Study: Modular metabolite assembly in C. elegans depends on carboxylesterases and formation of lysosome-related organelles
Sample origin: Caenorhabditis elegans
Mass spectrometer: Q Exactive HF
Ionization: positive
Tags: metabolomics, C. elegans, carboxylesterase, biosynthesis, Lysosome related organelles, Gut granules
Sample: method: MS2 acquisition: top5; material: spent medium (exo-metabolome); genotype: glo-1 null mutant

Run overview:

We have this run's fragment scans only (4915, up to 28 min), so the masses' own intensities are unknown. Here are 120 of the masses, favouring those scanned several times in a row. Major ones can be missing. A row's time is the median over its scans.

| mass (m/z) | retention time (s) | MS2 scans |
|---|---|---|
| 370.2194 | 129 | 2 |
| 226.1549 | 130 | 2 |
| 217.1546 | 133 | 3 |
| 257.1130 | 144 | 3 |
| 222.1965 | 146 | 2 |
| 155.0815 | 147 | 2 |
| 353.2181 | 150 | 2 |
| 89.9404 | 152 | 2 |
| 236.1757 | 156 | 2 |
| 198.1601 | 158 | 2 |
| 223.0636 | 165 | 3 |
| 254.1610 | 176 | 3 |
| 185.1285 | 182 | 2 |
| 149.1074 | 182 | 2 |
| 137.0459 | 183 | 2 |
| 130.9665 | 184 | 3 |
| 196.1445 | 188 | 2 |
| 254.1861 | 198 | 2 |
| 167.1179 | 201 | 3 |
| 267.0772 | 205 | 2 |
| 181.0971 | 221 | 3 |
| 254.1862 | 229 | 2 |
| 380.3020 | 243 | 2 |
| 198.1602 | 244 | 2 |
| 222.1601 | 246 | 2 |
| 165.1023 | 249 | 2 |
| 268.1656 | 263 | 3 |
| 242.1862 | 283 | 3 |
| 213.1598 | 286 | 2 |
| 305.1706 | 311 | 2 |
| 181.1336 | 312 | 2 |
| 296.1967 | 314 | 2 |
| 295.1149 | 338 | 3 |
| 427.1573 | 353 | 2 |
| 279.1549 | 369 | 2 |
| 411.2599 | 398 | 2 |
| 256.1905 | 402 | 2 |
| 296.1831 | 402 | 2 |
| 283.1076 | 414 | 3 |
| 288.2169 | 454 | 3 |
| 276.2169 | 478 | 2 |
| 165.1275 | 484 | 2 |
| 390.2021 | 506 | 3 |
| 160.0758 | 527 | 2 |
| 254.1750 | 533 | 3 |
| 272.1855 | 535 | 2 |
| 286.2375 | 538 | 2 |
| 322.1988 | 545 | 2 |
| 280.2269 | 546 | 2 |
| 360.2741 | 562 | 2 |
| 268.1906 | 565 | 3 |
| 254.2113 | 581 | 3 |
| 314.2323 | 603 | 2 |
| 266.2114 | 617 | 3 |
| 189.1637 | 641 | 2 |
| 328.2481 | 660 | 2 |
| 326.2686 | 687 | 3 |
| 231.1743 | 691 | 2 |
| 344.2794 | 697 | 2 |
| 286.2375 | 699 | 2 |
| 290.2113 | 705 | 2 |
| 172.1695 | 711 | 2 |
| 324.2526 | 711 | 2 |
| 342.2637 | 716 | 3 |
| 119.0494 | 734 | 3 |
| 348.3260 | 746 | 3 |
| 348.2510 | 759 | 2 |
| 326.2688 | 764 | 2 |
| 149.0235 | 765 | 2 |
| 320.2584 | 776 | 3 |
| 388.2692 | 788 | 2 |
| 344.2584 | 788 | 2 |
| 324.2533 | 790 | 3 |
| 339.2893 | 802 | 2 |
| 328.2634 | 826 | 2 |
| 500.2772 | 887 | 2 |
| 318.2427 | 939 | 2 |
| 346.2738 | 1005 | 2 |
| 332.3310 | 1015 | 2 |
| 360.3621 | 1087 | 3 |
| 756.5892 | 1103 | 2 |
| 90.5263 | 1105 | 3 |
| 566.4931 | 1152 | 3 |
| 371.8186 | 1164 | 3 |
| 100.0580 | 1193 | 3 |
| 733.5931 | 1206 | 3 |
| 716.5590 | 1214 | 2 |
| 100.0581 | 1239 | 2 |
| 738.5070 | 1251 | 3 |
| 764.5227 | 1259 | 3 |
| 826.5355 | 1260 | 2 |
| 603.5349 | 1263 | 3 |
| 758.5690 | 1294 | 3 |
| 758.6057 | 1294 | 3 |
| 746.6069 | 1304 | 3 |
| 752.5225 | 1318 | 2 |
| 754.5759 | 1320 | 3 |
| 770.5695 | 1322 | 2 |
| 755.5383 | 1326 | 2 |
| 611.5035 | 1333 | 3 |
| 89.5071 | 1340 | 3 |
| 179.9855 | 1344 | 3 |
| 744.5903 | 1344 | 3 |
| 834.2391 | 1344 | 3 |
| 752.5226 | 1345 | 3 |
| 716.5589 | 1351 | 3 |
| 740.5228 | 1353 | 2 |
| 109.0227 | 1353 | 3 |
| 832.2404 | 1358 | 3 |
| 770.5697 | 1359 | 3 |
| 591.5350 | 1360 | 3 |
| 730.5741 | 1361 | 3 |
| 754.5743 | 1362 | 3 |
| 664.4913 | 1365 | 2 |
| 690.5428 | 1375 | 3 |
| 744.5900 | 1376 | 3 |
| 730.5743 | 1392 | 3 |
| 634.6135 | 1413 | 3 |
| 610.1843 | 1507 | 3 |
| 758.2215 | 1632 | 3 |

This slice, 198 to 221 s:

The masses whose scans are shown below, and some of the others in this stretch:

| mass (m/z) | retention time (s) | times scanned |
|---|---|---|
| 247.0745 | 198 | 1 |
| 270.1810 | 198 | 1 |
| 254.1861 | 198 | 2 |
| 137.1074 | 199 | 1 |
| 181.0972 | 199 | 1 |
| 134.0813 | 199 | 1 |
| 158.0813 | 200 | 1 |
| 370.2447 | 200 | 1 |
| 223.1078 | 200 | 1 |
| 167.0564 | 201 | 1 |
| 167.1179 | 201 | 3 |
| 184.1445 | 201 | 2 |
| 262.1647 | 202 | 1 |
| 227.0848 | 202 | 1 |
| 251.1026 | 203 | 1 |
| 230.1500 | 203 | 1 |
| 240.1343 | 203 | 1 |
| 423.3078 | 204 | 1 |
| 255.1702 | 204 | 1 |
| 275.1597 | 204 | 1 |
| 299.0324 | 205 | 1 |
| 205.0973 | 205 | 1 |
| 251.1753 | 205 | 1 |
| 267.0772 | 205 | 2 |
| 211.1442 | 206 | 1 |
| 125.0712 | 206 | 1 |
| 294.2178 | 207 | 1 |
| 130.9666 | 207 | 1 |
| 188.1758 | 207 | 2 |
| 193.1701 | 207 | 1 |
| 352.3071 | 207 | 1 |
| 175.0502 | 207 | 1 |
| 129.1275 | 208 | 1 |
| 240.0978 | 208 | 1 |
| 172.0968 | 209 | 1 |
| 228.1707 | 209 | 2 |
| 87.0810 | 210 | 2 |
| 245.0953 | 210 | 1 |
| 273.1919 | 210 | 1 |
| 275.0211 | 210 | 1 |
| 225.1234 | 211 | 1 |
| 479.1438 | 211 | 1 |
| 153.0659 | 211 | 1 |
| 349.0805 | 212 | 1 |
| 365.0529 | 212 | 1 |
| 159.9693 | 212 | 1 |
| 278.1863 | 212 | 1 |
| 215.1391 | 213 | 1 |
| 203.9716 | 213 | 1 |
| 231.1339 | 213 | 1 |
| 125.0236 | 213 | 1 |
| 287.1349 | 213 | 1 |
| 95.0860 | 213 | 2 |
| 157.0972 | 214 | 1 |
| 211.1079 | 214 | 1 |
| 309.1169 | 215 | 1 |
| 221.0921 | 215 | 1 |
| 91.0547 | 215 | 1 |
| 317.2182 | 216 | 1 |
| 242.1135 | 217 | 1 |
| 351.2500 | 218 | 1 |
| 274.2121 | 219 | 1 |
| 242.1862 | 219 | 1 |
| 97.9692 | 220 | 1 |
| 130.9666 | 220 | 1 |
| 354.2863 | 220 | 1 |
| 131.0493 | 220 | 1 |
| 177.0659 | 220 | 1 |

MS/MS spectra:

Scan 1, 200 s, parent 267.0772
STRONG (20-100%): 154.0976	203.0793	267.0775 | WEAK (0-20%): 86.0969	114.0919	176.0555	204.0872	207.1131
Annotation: Ion formula probably C10H16N2NaO3S+. This scan alone may not settle the call.
Fragment ions: 86.0969 = C5H12N+ | 114.0919 = C6H12NO+ | 203.0793 = C9H12N2NaO2+ | 267.0775 = C10H16N2NaO3S+ (precursor)
Chance of each structure for C10H16N2O3S [M+Na]+: Cyclo(L-Pro-OMet), C[S+]([O-])CCC1NC(=O)C2CCCN2C1=O, p=0.26 | none of these, p=0.74

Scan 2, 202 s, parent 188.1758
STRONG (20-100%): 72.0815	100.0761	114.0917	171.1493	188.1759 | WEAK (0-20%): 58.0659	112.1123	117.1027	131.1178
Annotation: [M+H]+ of N8-Acetylspermidine (C9H21N3O); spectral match. CC(O)=NCCCCNCCCN The isomer N1-Acetylspermidine (CC(=O)NCCCNCCCCN) fits about as well. (Organic acids and derivatives / Carboximidic acids and derivatives).
Fragment ions: 58.0659 = C3H8N+ | 72.0815 = C4H10N+ | 100.0761 = C5H10NO+ | 112.1123 = C7H14N+ | 114.0917 = C6H12NO+ | 131.1178 = C6H15N2O+ | 171.1493 = C9H19N2O+ | 188.1759 = C9H22N3O+ (precursor)

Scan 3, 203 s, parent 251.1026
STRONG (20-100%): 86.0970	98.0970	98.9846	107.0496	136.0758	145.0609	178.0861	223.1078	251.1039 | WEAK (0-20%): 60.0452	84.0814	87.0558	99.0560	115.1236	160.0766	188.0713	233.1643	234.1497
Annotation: Likely formula C12H14N2O4 ([M+H]+, ion C12H15N2O4+). Class: Carboxylic acids and derivatives.
Fragment ions: 60.0452 = C2H6NO+ | 84.0814 = C5H10N+ | 87.0558 = C3H7N2O+ | 98.0970 = C6H12N+ | 99.0560 = C4H7N2O+ | 107.0496 = C7H7O+ | 136.0758 = C8H10NO+ | 145.0609 = C5H9N2O3+ | 160.0766 = C10H10NO+ | 178.0861 = C10H12NO2+ | 188.0713 = C11H10NO2+ | 223.1078 = C11H15N2O3+ | 251.1039 = C12H15N2O4+ (precursor)
Chance of each structure: Cyclo-(D-seryl-tyrosyl), O=C1NC(Cc2ccc(O)cc2)C(=O)NC1CO as [M+H]+, p=0.36 | Ser-Tyr, NC(CO)C(=O)NC(Cc1ccc(O)cc1)C(=O)O as [M+H-H2O]+, p=0.05 | none of these, p=0.59

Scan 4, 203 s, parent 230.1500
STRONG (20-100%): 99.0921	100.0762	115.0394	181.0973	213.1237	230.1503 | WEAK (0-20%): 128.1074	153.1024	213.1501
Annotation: The ion is C10H20N3O3+.
Fragment ions: 99.0921 = C5H11N2+ | 100.0762 = C5H10NO+ | 115.0394 = C5H7O3+ | 128.1074 = C7H14NO+ | 153.1024 = C8H13N2O+ | 181.0973 = C9H13N2O2+ | 213.1237 = C10H17N2O3+ | 230.1503 = C10H20N3O3+ (precursor)
Chance of each structure for C10H16N2O3 [M+NH4]+: COC(=O)CCC(=O)NCCCCC#N (in silico), p=0.11 | none of these, p=0.89

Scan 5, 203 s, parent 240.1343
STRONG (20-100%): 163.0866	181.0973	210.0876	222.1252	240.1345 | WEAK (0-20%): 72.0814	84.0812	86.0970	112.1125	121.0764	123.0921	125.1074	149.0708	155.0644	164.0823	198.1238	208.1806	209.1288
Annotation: Ion formula probably C11H18N3O3+.
Fragment ions: 72.0814 = C4H10N+ | 84.0812 = C5H10N+ | 86.0970 = C5H12N+ | 112.1125 = C7H14N+ | 121.0764 = C7H9N2+ | 123.0921 = C7H11N2+ | 125.1074 = C7H13N2+ | 149.0708 = C8H9N2O+ | 163.0866 = C9H11N2O+ | 164.0823 = C8H10N3O+ | 181.0973 = C9H13N2O2+ | 198.1238 = C9H16N3O2+ | 210.0876 = C9H12N3O3+ | 222.1252 = C11H16N3O2+ | 240.1345 = C11H18N3O3+ (precursor)

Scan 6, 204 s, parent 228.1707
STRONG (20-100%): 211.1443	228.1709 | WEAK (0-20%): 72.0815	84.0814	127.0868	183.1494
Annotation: Likely formula C11H21N3O2 ([M+H]+, ion C11H22N3O2+).
Fragment ions: 72.0815 = C4H10N+ | 84.0814 = C5H10N+ | 127.0868 = C6H11N2O+ | 183.1494 = C10H19N2O+ | 211.1443 = C11H19N2O2+ | 228.1709 = C11H22N3O2+ (precursor)
Chance of each structure for C11H21N3O2 [M+H]+: 3-(4-aminobutyl)-6-propan-2-ylpiperazine-2,5-dione, CC(C)C1NC(=O)C(CCCCN)NC1=O (in silico), p=0.18 | none of these, p=0.82

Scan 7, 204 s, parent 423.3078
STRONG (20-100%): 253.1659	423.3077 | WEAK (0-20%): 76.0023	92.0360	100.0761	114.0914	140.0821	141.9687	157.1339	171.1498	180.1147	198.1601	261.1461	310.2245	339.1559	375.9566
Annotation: Small ions: 171.1498 C9H19N2O+, 157.1339 C8H17N2O+, 140.0821 C6H10N3O+, 114.0914 C6H12NO+, 100.0761 C5H10NO+. No formula scored well. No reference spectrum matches.

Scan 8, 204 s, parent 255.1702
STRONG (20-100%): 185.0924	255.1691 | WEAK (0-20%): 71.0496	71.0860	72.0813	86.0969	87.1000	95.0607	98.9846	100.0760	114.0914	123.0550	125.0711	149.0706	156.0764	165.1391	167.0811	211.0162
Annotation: Small ions: 165.1391 C10H17N2+, 125.0711 C6H9N2O+, 114.0914 C6H12NO+, 100.0760 C5H10NO+, 95.0607 C5H7N2+, 86.0969 C5H12N+, 72.0813 C4H10N+, 71.0860 C5H11+, 71.0496 C4H7O+. Commonly read as 86.0969 (leucine or isoleucine immonium), though other structures fit. Tentative formulas, best first: C13H23N2O3+ 0.34. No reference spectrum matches.

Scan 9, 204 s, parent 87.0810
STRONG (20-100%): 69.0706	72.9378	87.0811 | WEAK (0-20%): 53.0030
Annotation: The ion is C5H11O+.
Fragment ions: 69.0706 = C5H9+ | 87.0811 = C5H11O+ (precursor)
Chance of each structure for C5H10O [M+H]+: Cyclopentanol, OC1CCCC1, p=0.18 | 2-methyl-3-buten-2-ol, C=CC(C)(C)O, p=0.05 | 2-Methyltetrahydrofuran, CC1CCCO1, p=0.05 | 3-Methyl-3-buten-2-ol, (R)-, C=C(C)C(C)O, p=0.03 | none of these, p=0.69

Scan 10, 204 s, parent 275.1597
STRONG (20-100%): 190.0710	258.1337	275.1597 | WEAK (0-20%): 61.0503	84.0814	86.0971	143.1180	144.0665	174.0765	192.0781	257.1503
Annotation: Ion formula probably C12H23N2O5+.
Fragment ions: 84.0814 = C5H10N+ | 86.0971 = C5H12N+ | 143.1180 = C7H15N2O+ | 144.0665 = C6H10NO3+ | 174.0765 = C7H12NO4+ | 190.0710 = C7H12NO5+ | 257.1503 = C12H21N2O4+ | 258.1337 = C12H20NO5+ | 275.1597 = C12H23N2O5+ (precursor)

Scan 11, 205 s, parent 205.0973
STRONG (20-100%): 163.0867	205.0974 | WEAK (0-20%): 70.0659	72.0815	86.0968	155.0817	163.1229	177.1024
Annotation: The ion is C11H13N2O2+.
Fragment ions: 70.0659 = C4H8N+ | 155.0817 = C7H11N2O2+ | 163.0867 = C9H11N2O+ | 177.1024 = C10H13N2O+ | 205.0974 = C11H13N2O2+ (precursor)

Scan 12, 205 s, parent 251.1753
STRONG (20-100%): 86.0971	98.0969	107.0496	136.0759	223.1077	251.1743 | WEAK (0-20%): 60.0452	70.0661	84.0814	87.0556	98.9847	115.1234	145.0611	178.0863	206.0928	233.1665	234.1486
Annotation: Likely formula C14H22N2O2 ([M+H]+, ion C14H23N2O2+).
Fragment ions: 60.0452 = C2H6NO+ | 70.0661 = C4H8N+ | 84.0814 = C5H10N+ | 86.0971 = C5H12N+ | 87.0556 = C3H7N2O+ | 98.0969 = C6H12N+ | 107.0496 = C7H7O+ | 115.1234 = C6H15N2+ | 136.0759 = C8H10NO+ | 178.0863 = C10H12NO2+ | 233.1665 = C14H21N2O+ | 251.1743 = C14H23N2O2+ (precursor)

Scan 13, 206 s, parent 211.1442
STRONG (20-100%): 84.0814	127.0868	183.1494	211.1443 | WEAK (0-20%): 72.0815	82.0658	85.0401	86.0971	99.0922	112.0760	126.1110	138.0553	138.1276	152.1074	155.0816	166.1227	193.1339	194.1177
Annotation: The ion is C11H19N2O2+. Class: Carboxylic acids and derivatives.
Fragment ions: 72.0815 = C4H10N+ | 82.0658 = C5H8N+ | 84.0814 = C5H10N+ | 85.0401 = C3H5N2O+ | 86.0971 = C5H12N+ | 99.0922 = C5H11N2+ | 112.0760 = C6H10NO+ | 127.0868 = C6H11N2O+ | 138.0553 = C7H8NO2+ | 138.1276 = C9H16N+ | 152.1074 = C9H14NO+ | 155.0816 = C7H11N2O2+ | 166.1227 = C10H16NO+ | 183.1494 = C10H19N2O+ | 193.1339 = C11H17N2O+ | 194.1177 = C11H16NO2+ | 211.1443 = C11H19N2O2+ (precursor)

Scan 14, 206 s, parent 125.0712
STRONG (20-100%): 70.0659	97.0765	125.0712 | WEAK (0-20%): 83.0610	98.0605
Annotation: The ion is C6H9N2O+.
Fragment ions: 70.0659 = C4H8N+ | 83.0610 = C4H7N2+ | 97.0765 = C5H9N2+ | 98.0605 = C5H8NO+ | 125.0712 = C6H9N2O+ (precursor)

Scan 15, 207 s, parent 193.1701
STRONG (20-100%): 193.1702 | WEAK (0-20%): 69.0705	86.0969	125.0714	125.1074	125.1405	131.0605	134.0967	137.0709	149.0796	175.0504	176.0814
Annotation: Ion formula probably C12H21N2+. This ion alone may not settle the call.

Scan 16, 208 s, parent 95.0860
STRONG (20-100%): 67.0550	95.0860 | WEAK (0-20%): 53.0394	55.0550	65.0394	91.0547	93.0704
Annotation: The ion is C7H11+.
Fragment ions: 53.0394 = C4H5+ | 55.0550 = C4H7+ | 65.0394 = C5H5+ | 67.0550 = C5H7+ | 95.0860 = C7H11+ (precursor)
Chance of each structure for C7H12O [M+H-H2O]+: 2E,4Z-Heptadien-1-ol, CCC=CC=CCO, p=0.13 | none of these, p=0.87

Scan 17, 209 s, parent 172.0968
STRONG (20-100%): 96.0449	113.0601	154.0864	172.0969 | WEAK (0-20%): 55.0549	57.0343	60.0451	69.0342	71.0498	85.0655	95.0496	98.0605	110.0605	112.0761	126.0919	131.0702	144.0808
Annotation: The ion is C8H14NO3+.
Fragment ions: 55.0549 = C4H7+ | 57.0343 = C3H5O+ | 60.0451 = C2H6NO+ | 69.0342 = C4H5O+ | 71.0498 = C4H7O+ | 85.0655 = C5H9O+ | 95.0496 = C6H7O+ | 96.0449 = C5H6NO+ | 98.0605 = C5H8NO+ | 110.0605 = C6H8NO+ | 112.0761 = C6H10NO+ | 113.0601 = C6H9O2+ | 126.0919 = C7H12NO+ | 131.0702 = C6H11O3+ | 154.0864 = C8H12NO2+ | 172.0969 = C8H14NO3+ (precursor)

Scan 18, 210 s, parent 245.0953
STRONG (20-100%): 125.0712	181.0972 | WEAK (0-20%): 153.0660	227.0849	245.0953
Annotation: Likely formula C10H16N2O3S ([M+H]+, ion C10H17N2O3S+). Class: Carboxylic acids and derivatives.
Fragment ions: 125.0712 = C6H9N2O+ | 153.0660 = C7H9N2O2+ | 181.0972 = C9H13N2O2+ | 227.0849 = C10H15N2O2S+ | 245.0953 = C10H17N2O3S+ (precursor)
Chance of each structure for C10H16N2O3S [M+H]+: Cyclo(L-Pro-OMet), C[S+]([O-])CCC1NC(=O)C2CCCN2C1=O, p=0.37 | none of these, p=0.63

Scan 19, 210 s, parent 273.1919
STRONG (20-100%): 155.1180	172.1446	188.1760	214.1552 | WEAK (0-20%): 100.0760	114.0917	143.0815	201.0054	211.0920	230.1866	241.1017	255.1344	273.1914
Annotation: Ion formula probably C12H25N4O3+.
Fragment ions: 100.0760 = C5H10NO+ | 114.0917 = C6H12NO+ | 143.0815 = C6H11N2O2+ | 155.1180 = C8H15N2O+ | 172.1446 = C8H18N3O+ | 188.1760 = C9H22N3O+ | 214.1552 = C10H20N3O2+ | 230.1866 = C11H24N3O2+ | 273.1914 = C12H25N4O3+ (precursor)

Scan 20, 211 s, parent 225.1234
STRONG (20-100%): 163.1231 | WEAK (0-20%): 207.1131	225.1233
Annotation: Likely formula C11H16N2O3 ([M+H]+, ion C11H17N2O3+).
Fragment ions: 163.1231 = C10H15N2+ | 207.1131 = C11H15N2O2+ | 225.1233 = C11H17N2O3+ (precursor)

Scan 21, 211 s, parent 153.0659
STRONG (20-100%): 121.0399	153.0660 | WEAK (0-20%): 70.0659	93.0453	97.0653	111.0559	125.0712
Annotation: Likely formula C7H8N2O2 ([M+H]+, ion C7H9N2O2+).
Fragment ions: 70.0659 = C4H8N+ | 93.0453 = C5H5N2+ | 97.0653 = C6H9O+ | 111.0559 = C5H7N2O+ | 121.0399 = C6H5N2O+ | 125.0712 = C6H9N2O+ | 153.0660 = C7H9N2O2+ (precursor)
Chance of each structure for C7H8N2O2 [M+H]+: methyl 3-(1H-imidazol-4-yl)prop-2-enoate, COC(=O)C=Cc1c[nH]cn1, p=0.39 | none of these, p=0.61

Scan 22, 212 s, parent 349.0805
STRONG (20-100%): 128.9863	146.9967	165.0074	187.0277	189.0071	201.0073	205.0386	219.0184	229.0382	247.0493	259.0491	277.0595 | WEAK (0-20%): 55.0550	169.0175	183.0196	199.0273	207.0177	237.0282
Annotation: Precursor loses C6H10O5 to 187.0277, C6H12O6 to 169.0175. No formula scored well. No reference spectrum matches.

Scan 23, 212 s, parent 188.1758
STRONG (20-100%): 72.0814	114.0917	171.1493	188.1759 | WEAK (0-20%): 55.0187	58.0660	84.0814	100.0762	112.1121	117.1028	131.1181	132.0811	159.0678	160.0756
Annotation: C9H21N3O, seen as [M+H]+. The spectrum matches N8-Acetylspermidine, CC(O)=NCCCCNCCCN (MSI level 2). The isomer N1-Acetylspermidine (CC(=O)NCCCNCCCCN) fits about as well. Class: Carboximidic acids and derivatives.
Fragment ions: 58.0660 = C3H8N+ | 72.0814 = C4H10N+ | 84.0814 = C5H10N+ | 100.0762 = C5H10NO+ | 112.1121 = C7H14N+ | 114.0917 = C6H12NO+ | 131.1181 = C6H15N2O+ | 171.1493 = C9H19N2O+ | 188.1759 = C9H22N3O+ (precursor)

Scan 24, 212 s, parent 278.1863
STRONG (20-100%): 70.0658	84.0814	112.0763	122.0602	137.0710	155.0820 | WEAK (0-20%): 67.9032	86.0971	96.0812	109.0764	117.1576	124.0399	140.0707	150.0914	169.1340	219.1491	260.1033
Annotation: Tentative formulas, best first: C15H24N3O2+ 0.84. If right, neutral C15H23N3O2, [M+H]+. Under C15H24N3O2+: peaks explained: 169.1340 C9H17N2O+, 155.0820 C7H11N2O2+, 150.0914 C9H12NO+, 140.0707 C7H10NO2+, 137.0710 C7H9N2O+, 124.0399 C6H6NO2+, 122.0602 C7H8NO+, 112.0763 C6H10NO+, 109.0764 C6H9N2+, 96.0812 C6H10N+, 86.0971 C5H12N+, 84.0814 C5H10N+, 70.0658 C4H8N+. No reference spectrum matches.

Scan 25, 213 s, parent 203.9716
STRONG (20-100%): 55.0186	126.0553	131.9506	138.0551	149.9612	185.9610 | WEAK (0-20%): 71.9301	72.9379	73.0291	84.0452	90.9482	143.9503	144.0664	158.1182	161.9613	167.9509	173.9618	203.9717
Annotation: Precursor loses H2O to 185.9610, 2 H2O to 167.9509, C2H4O2 to 143.9503. No formula scored well. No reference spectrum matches.

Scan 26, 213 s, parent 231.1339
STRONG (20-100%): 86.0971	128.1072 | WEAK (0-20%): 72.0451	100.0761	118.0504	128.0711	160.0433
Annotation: The ion is C10H19N2O4+. Class: Carboxylic acids and derivatives.
Fragment ions: 72.0451 = C3H6NO+ | 86.0971 = C5H12N+ | 100.0761 = C5H10NO+ | 118.0504 = C4H8NO3+ | 128.0711 = C6H10NO2+ | 128.1072 = C7H14NO+
Chance of each structure for C10H18N2O4 [M+H]+: 2-[[(2S)-2-acetamido-4-methylpentanoyl]amino]acetic acid, CC(=O)NC(CC(C)C)C(=O)NCC(=O)O, p=0.13 | none of these, p=0.87

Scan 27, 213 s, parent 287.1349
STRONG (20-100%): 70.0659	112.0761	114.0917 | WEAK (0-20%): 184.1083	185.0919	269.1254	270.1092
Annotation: The ion is C11H19N4O5+.
Fragment ions: 70.0659 = C4H8N+ | 112.0761 = C6H10NO+ | 114.0917 = C6H12NO+ | 184.1083 = C8H14N3O2+ | 185.0919 = C8H13N2O3+ | 269.1254 = C11H17N4O4+ | 270.1092 = C11H16N3O5+

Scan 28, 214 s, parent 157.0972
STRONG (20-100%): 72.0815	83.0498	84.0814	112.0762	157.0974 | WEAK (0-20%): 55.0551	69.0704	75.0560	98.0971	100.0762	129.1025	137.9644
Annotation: The ion is C7H13N2O2+. Class: Carboxylic acids and derivatives.
Fragment ions: 55.0551 = C4H7+ | 69.0704 = C5H9+ | 72.0815 = C4H10N+ | 75.0560 = C2H7N2O+ | 83.0498 = C5H7O+ | 84.0814 = C5H10N+ | 98.0971 = C6H12N+ | 100.0762 = C5H10NO+ | 112.0762 = C6H10NO+ | 129.1025 = C6H13N2O+ | 157.0974 = C7H13N2O2+ (precursor)

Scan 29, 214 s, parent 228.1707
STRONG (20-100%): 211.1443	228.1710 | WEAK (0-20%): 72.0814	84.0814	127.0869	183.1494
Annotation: Likely formula C11H21N3O2 ([M+H]+, ion C11H22N3O2+).
Fragment ions: 72.0814 = C4H10N+ | 84.0814 = C5H10N+ | 127.0869 = C6H11N2O+ | 183.1494 = C10H19N2O+ | 211.1443 = C11H19N2O2+ | 228.1710 = C11H22N3O2+ (precursor)
Chance of each structure for C11H21N3O2 [M+H]+: 3-(4-aminobutyl)-6-propan-2-ylpiperazine-2,5-dione, CC(C)C1NC(=O)C(CCCCN)NC1=O (in silico), p=0.18 | none of these, p=0.82

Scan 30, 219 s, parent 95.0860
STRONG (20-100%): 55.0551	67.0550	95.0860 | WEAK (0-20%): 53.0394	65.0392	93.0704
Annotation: The ion is C7H11+.
Fragment ions: 53.0394 = C4H5+ | 55.0551 = C4H7+ | 65.0392 = C5H5+ | 67.0550 = C5H7+ | 95.0860 = C7H11+ (precursor)
Chance of each structure for C7H12O [M+H-H2O]+: 2E,4Z-Heptadien-1-ol, CCC=CC=CCO, p=0.13 | none of these, p=0.87

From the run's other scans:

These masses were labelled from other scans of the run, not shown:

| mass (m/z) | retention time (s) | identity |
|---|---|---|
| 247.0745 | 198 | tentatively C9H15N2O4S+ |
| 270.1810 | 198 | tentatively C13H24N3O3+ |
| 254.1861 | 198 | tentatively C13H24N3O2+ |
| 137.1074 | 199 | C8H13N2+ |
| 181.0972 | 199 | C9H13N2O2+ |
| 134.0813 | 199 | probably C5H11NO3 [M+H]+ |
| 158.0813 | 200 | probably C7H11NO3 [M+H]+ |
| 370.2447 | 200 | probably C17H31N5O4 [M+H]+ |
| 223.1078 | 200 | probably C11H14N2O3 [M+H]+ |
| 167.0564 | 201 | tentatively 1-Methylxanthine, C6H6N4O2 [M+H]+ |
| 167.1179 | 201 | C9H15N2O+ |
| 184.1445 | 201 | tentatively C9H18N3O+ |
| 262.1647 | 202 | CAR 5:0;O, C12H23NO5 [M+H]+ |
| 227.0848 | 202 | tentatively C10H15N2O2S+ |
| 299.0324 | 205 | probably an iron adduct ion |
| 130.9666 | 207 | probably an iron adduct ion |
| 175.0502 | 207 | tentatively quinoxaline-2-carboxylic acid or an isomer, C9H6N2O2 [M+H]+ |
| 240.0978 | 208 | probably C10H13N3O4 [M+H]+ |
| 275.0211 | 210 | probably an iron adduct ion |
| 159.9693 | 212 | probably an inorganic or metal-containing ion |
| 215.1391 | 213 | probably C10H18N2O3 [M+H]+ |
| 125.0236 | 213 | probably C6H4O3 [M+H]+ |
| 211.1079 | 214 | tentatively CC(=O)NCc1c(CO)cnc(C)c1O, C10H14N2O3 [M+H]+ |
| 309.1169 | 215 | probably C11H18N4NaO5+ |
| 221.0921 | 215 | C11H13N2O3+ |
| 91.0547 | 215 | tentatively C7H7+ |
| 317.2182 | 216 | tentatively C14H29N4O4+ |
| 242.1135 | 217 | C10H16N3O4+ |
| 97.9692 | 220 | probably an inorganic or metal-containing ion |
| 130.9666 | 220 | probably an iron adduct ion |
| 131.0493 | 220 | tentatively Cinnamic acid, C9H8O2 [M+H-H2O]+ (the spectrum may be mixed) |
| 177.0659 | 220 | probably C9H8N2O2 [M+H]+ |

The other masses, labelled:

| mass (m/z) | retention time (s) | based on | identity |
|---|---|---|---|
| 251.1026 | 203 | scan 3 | probably C12H14N2O4 [M+H]+ |
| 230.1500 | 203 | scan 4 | C10H20N3O3+ |
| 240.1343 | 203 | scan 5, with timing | probably [M+NH4]+ of the molecule that gives 223.1078 (C11H14N2O3) |
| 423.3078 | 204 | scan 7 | unknown |
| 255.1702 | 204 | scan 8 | unknown |
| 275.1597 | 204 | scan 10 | tentatively C12H23N2O5+ |
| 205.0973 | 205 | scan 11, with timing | probably [M+H-H2O]+ of the molecule that gives 223.1078 (C11H14N2O3) |
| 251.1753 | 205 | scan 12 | probably C14H22N2O2 [M+H]+ |
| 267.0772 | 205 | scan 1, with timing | probably [M+Na]+ of the molecule that gives 245.0953 (C10H16N2O3S) |
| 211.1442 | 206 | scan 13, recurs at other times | C11H19N2O2+ (perhaps background, or a peak's tail) |
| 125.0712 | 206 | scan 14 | C6H9N2O+ |
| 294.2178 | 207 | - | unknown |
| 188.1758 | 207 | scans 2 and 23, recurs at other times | putatively N8-Acetylspermidine or an isomer, C9H21N3O [M+H]+ (perhaps background, or a peak's tail) |
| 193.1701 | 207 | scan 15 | tentatively C12H21N2+ |
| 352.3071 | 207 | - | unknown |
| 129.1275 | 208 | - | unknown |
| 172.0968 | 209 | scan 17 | C8H14NO3+ |
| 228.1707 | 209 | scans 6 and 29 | probably C11H21N3O2 [M+H]+ |
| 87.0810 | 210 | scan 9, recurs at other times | C5H11O+ (perhaps background, or a peak's tail) |
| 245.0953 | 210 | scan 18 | probably C10H16N2O3S [M+H]+ |
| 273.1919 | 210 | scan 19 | tentatively C12H25N4O3+ |
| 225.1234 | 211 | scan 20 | probably C11H16N2O3 [M+H]+ |
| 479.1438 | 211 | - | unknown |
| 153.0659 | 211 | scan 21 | probably C7H8N2O2 [M+H]+ |
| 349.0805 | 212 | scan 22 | unknown |
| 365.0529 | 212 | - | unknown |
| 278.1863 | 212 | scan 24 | unknown |
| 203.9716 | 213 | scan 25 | unknown |
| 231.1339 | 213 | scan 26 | C10H19N2O4+ |
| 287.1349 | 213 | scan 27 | C11H19N4O5+ |
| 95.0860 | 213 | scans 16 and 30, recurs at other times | C7H11+ (perhaps background, or a peak's tail) |
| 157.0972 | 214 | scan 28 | C7H13N2O2+ |
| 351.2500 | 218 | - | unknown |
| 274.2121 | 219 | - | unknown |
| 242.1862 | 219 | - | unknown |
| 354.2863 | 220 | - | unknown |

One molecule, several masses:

- At 200 s, 3 masses probably come from one molecule, C11H14N2O3: 223.1078 [M+H]+, 240.1343 [M+NH4]+ and 205.0973 [M+H-H2O]+.
- At 210 s, 2 masses probably come from one molecule, C10H16N2O3S: 245.0953 [M+H]+ and 267.0772 [M+Na]+.